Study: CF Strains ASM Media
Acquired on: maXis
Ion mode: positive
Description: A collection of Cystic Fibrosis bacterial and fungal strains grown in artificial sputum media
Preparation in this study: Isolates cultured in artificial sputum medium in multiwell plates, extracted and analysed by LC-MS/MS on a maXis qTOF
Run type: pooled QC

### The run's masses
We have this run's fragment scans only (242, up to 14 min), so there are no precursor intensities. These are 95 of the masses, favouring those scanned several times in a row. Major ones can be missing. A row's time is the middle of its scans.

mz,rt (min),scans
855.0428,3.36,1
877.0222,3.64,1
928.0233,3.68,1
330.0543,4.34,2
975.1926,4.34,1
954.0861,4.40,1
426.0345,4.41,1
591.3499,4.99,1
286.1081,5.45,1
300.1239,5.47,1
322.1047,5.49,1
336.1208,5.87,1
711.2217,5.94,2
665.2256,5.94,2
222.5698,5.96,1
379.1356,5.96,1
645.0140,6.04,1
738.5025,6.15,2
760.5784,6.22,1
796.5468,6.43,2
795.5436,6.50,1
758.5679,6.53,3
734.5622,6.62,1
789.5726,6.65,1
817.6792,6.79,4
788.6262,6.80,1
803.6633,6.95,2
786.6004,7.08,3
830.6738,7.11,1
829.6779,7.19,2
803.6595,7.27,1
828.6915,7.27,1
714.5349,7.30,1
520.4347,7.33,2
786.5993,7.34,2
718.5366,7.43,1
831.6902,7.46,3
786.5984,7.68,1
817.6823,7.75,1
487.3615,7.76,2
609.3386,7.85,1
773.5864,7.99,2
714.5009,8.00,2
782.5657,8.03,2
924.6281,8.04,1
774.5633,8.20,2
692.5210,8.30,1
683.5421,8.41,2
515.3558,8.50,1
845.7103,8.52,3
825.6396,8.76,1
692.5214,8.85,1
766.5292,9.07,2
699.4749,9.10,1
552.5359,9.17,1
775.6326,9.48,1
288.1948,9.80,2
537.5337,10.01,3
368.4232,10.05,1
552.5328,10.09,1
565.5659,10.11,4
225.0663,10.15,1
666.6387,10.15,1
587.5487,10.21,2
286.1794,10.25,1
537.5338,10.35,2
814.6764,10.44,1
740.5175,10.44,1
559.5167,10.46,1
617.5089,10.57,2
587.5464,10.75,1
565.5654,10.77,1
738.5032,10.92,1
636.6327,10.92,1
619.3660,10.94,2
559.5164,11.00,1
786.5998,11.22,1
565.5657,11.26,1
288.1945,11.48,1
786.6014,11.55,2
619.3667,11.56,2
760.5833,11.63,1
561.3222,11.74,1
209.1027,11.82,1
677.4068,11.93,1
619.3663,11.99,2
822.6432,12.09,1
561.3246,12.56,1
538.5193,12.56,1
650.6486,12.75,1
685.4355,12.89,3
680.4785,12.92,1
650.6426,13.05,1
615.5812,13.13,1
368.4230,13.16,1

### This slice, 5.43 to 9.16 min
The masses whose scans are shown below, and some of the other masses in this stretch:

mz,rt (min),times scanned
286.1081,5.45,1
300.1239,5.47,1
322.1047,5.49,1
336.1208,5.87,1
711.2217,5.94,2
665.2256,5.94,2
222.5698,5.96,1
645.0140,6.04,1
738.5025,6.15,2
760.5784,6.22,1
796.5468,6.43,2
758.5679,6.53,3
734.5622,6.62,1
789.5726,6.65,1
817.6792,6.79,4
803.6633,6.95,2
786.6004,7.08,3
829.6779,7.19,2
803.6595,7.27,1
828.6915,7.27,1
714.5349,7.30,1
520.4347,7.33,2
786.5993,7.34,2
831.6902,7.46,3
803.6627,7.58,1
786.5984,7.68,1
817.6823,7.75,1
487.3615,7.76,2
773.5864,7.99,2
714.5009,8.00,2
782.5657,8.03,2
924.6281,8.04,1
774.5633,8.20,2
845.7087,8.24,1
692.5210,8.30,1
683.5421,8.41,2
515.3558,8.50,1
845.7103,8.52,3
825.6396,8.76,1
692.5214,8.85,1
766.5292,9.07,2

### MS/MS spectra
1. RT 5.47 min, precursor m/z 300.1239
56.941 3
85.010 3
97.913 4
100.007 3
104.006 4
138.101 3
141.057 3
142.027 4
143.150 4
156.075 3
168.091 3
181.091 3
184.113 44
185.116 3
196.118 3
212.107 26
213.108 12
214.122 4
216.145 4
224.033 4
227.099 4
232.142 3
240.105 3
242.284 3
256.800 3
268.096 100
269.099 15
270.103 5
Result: Ion C17H18NO4+, likely [M+H]+ of C17H17NO4; structure open. A better scan would help confirm this. Estimated probability 0.72.
Assigned peaks: m/z 268.096 C16H14NO3+ (CH4O lost); m/z 212.107 C14H14NO+ (C3H4O3 lost); m/z 184.113 C13H14N+

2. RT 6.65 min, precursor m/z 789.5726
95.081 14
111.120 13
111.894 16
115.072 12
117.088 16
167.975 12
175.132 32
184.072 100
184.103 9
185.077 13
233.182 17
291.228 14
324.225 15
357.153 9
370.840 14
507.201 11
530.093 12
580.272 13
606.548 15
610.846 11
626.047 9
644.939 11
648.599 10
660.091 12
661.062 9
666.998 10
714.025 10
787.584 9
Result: A weak lead: PC 34:3;O, C42H78NO9P, [M+NH4]+.

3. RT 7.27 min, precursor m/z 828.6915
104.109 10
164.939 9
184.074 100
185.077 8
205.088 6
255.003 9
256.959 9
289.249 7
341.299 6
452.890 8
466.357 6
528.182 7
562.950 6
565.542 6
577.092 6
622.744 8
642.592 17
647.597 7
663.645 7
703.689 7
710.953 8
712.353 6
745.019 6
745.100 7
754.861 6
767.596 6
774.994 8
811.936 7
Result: Ion C47H95N3O6P+, likely [M+NH4]+ of C47H91N2O6P; structure open. A better scan would help confirm this. Estimated probability 0.72.
Assigned peaks: m/z 703.689 C42H92N2O3P+; m/z 642.592 C39H81NO3P+; m/z 289.249 C15H33N2O3+

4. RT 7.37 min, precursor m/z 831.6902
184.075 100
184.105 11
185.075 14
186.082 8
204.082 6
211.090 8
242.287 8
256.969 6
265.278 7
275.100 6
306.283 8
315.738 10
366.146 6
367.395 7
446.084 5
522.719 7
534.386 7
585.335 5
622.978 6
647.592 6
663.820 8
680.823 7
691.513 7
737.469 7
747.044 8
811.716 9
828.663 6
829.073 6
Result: Best ion formula, uncertain: C47H96N2O7P+.
Assigned peaks: m/z 367.395 C25H51O+; m/z 204.082 C15H10N+

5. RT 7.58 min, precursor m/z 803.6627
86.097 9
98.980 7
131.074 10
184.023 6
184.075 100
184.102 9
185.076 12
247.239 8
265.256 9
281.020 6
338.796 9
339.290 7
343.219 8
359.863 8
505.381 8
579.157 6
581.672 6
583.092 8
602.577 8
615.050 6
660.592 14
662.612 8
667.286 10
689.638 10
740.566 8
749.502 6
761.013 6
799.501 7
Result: Best ion formula, uncertain: C45H92N2O7P+.
Assigned peaks: m/z 662.612 C42H80NO4+; m/z 660.592 C42H78NO4+; m/z 247.239 C13H31N2O2+; m/z 86.097 C5H12N+

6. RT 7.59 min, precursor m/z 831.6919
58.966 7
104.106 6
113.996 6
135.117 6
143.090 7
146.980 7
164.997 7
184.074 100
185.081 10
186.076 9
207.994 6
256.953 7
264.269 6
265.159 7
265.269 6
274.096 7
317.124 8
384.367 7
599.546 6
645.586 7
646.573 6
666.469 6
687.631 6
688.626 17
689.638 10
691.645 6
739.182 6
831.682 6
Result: Best ion formula, uncertain: C47H96N2O7P+. Estimated probability 0.57.
Assigned peaks: m/z 691.645 C40H88N2O4P+; m/z 688.626 C44H82NO4+; m/z 317.124 C13H22N2O5P+; m/z 265.159 C19H21O+; m/z 264.269 C18H34N+; m/z 185.081 C9H13O4+; m/z 184.074 C5H15NO4P+; m/z 135.117 C10H15+; m/z 104.106 C5H14NO+

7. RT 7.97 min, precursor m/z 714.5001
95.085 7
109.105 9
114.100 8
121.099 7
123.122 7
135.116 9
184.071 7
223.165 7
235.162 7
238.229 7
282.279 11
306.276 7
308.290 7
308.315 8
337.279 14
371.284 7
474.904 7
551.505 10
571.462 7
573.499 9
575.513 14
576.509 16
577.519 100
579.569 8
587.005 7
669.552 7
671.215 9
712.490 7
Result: Best ion formula, uncertain: C37H74NNaO8P+. Another ion of the same compound would help confirm this. Estimated probability 0.58.
Assigned peaks: m/z 577.519 C35H70NaO4+; m/z 575.513 C34H72O4P+; m/z 573.499 C34H70O4P+; m/z 308.290 C18H39NNaO+; m/z 306.276 C18H37NNaO+; m/z 282.279 C18H36NO+; m/z 223.165 C12H24NaO2+; m/z 95.085 C7H11+

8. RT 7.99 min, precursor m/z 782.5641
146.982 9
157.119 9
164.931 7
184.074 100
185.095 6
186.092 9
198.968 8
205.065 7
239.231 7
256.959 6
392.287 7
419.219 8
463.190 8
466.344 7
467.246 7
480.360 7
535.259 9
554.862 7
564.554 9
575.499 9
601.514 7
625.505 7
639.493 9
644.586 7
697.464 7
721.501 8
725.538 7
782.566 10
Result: A weak lead: PC 36:4, C44H80NO8P, [M+H]+. Estimated probability 0.57.
Assigned peaks: m/z 782.566 C44H81NO8P+ precursor; m/z 564.554 C40H70N+; m/z 480.360 C28H51NO3P+; m/z 466.344 C27H49NO3P+; m/z 205.065 C15H9O+; m/z 186.092 C12H12NO+

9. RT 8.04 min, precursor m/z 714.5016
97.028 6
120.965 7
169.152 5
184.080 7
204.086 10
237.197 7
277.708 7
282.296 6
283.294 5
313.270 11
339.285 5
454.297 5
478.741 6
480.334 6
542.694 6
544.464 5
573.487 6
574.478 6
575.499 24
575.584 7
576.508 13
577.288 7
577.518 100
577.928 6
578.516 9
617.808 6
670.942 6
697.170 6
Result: Likely the lipid PE 34:3 (C39H72NO8P, [M+H]+). A better scan would help confirm this. Estimated probability 0.71.
Assigned peaks: m/z 578.516 C36H68NO4+; m/z 577.518 C37H69O4+; m/z 573.487 C37H65O4+; m/z 204.086 C8H14NO5+; m/z 97.028 C5H5O2+

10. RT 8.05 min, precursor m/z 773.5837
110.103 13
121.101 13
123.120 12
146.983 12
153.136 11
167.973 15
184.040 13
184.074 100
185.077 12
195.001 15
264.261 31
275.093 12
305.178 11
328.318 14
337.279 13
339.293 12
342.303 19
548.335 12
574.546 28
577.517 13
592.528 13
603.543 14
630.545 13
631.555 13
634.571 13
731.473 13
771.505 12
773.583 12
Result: A weak lead: PC 34:3, C42H78NO8P, [M+NH4]+. Estimated probability 0.57.
Assigned peaks: m/z 773.583 C42H82N2O8P+ precursor; m/z 630.545 C40H72NO4+; m/z 592.528 C37H70NO4+; m/z 548.335 C27H51NO8P+; m/z 328.318 C20H42NO2+; m/z 184.074 C5H15NO4P+; m/z 184.040 C11H6NO2+; m/z 121.101 C9H13+

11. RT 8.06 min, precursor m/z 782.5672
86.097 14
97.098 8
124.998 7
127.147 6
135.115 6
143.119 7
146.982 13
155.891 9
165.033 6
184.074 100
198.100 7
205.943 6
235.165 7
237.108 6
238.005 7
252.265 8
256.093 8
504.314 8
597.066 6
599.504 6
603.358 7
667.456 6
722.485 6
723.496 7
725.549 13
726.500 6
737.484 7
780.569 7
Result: Likely the lipid PC 36:4 (C44H80NO8P, [M+H]+). Estimated probability 0.74.
Assigned peaks: m/z 725.549 C42H78O7P+ (C2H3NO lost); m/z 723.496 C41H72O8P+ (C3H9N lost); m/z 599.504 C39H67O4+; m/z 256.093 C8H19NO6P+; m/z 184.074 C5H15NO4P+; m/z 86.097 C5H12N+

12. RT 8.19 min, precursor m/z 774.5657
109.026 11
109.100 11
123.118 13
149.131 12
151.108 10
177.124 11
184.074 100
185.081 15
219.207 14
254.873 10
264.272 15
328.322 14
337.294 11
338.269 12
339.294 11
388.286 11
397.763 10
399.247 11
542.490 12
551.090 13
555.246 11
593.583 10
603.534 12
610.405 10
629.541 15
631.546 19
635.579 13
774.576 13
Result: Best ion formula, uncertain: C42H81NO9P+. Estimated probability 0.79.
Assigned peaks: m/z 610.405 C30H61NO9P+; m/z 603.534 C39H71O4+; m/z 388.286 C24H38NO3+; m/z 338.269 C20H36NO3+; m/z 328.322 C20H42NO2+; m/z 123.118 C9H15+; m/z 109.100 C8H13+

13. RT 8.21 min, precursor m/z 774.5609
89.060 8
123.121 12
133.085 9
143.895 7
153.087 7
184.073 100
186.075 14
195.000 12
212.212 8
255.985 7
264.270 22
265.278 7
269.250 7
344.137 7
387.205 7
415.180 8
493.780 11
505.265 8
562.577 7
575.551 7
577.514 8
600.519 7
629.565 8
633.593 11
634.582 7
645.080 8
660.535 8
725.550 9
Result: Best ion formula, uncertain: C42H81NO9P+. A better scan would help confirm this. Estimated probability 0.77.
Assigned peaks: m/z 629.565 C38H78O4P+; m/z 600.519 C35H70NO6+; m/z 575.551 C35H76O3P+; m/z 269.250 C17H33O2+; m/z 264.270 C18H34N+; m/z 255.985 C5H7NO9P+; m/z 184.073 C5H15NO4P+

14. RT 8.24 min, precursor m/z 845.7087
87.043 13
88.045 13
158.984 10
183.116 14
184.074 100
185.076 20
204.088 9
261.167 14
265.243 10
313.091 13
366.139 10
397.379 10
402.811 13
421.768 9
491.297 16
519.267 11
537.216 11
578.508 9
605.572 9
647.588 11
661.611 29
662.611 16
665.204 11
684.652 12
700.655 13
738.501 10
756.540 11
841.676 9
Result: A weak lead: PC O-40:2, C48H94NO7P, [M+NH4]+. Estimated probability 0.57.
Assigned peaks: m/z 662.611 C42H80NO4+; m/z 605.572 C35H78N2O3P+; m/z 397.379 C24H49N2O2+; m/z 158.984 C5H4O4P+; m/z 87.043 C4H7O2+

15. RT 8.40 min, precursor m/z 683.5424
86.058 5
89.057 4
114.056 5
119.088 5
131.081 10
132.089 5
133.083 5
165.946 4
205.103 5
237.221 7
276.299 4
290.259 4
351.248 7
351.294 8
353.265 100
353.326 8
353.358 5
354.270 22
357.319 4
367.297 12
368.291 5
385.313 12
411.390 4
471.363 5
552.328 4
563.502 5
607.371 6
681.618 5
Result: The ion is C38H76NaO8+. A better scan would help confirm this. Estimated probability 0.96.
Assigned peaks: m/z 471.363 C25H52NaO6+; m/z 353.265 C19H38NaO4+; m/z 237.221 C16H29O+

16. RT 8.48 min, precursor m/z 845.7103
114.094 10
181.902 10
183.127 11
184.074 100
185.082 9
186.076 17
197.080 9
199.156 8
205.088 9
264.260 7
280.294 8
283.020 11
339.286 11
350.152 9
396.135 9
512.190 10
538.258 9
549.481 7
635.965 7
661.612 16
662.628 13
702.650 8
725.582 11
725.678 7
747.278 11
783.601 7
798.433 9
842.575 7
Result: A weak lead: PC O-40:2, C48H94NO7P, [M+NH4]+. Estimated probability 0.58.
Assigned peaks: m/z 702.650 C42H89NO4P+; m/z 662.628 C46H80NO+; m/z 197.080 C10H13O4+; m/z 185.082 C9H13O4+; m/z 184.074 C5H15NO4P+

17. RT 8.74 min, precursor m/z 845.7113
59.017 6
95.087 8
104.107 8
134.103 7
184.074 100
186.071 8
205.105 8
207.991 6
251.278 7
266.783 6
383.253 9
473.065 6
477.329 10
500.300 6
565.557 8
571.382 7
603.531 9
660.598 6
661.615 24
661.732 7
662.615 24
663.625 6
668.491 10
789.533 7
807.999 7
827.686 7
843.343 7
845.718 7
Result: Likely the lipid PC O-40:2 (C48H94NO7P, [M+NH4]+). Estimated probability 0.74.
Assigned peaks: m/z 845.718 C48H98N2O7P+ precursor; m/z 661.732 C45H93N2+; m/z 184.074 C5H15NO4P+; m/z 104.107 C5H14NO+

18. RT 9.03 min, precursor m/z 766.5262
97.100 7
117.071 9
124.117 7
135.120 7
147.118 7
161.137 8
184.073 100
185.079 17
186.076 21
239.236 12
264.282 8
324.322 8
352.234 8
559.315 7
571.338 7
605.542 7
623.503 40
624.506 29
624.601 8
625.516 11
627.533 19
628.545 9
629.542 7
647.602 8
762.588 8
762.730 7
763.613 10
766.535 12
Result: Small ions: 147.118 C11H15+, 97.100 C7H13+. Formula: undetermined. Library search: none.

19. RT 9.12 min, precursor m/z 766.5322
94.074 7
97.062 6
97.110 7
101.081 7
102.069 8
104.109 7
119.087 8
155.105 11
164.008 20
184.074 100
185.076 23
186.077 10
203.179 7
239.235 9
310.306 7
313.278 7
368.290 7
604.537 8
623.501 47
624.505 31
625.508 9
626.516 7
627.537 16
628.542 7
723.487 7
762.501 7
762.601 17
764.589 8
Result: Best ion formula, uncertain: C43H75NO8P+. The selected precursor is its M+2 isotope peak. Estimated probability 0.52.

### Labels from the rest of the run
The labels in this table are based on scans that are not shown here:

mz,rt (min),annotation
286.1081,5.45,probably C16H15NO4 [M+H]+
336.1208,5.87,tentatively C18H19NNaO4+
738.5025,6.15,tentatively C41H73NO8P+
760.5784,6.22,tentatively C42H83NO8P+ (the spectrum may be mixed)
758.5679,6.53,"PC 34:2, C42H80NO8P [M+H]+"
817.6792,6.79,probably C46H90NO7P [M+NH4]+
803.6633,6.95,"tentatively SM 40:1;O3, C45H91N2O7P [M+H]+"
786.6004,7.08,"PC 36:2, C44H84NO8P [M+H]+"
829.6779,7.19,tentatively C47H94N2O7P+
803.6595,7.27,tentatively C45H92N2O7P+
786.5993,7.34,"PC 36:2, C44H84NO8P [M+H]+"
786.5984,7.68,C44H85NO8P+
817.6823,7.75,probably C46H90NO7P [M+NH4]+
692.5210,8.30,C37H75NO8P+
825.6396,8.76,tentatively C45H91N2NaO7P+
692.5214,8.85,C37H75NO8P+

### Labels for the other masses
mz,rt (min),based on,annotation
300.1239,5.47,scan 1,probably C17H17NO4 [M+H]+
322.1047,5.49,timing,probably [M+Na]+ of the molecule that gives 300.1239 (C17H17NO4)
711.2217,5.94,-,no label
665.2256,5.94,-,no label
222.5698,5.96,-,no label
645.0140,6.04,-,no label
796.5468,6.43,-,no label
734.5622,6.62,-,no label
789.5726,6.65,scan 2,"tentatively PC 34:3;O, C42H78NO9P [M+NH4]+"
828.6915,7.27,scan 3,probably C47H91N2O6P [M+NH4]+
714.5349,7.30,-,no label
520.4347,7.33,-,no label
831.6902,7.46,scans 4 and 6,tentatively C47H96N2O7P+
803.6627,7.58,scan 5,tentatively C45H92N2O7P+
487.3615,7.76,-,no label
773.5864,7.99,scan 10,"tentatively PC 34:3, C42H78NO8P [M+NH4]+"
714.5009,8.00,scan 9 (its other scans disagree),"likely PE 34:3, C39H72NO8P [M+H]+"
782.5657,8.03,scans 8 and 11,"likely PC 36:4, C44H80NO8P [M+H]+"
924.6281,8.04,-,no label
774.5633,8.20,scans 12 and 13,tentatively C42H81NO9P+
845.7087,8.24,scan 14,"tentatively PC O-40:2, C48H94NO7P [M+NH4]+"
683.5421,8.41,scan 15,probably C38H76NaO8+
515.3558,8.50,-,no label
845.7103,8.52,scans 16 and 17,"likely PC O-40:2, C48H94NO7P [M+NH4]+"
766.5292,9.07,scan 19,perhaps an isotope peak of C43H75NO8P+

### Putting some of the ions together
- At 5.47 min, 2 masses probably come from one molecule, C17H17NO4: 300.1239 [M+H]+ and 322.1047 [M+Na]+.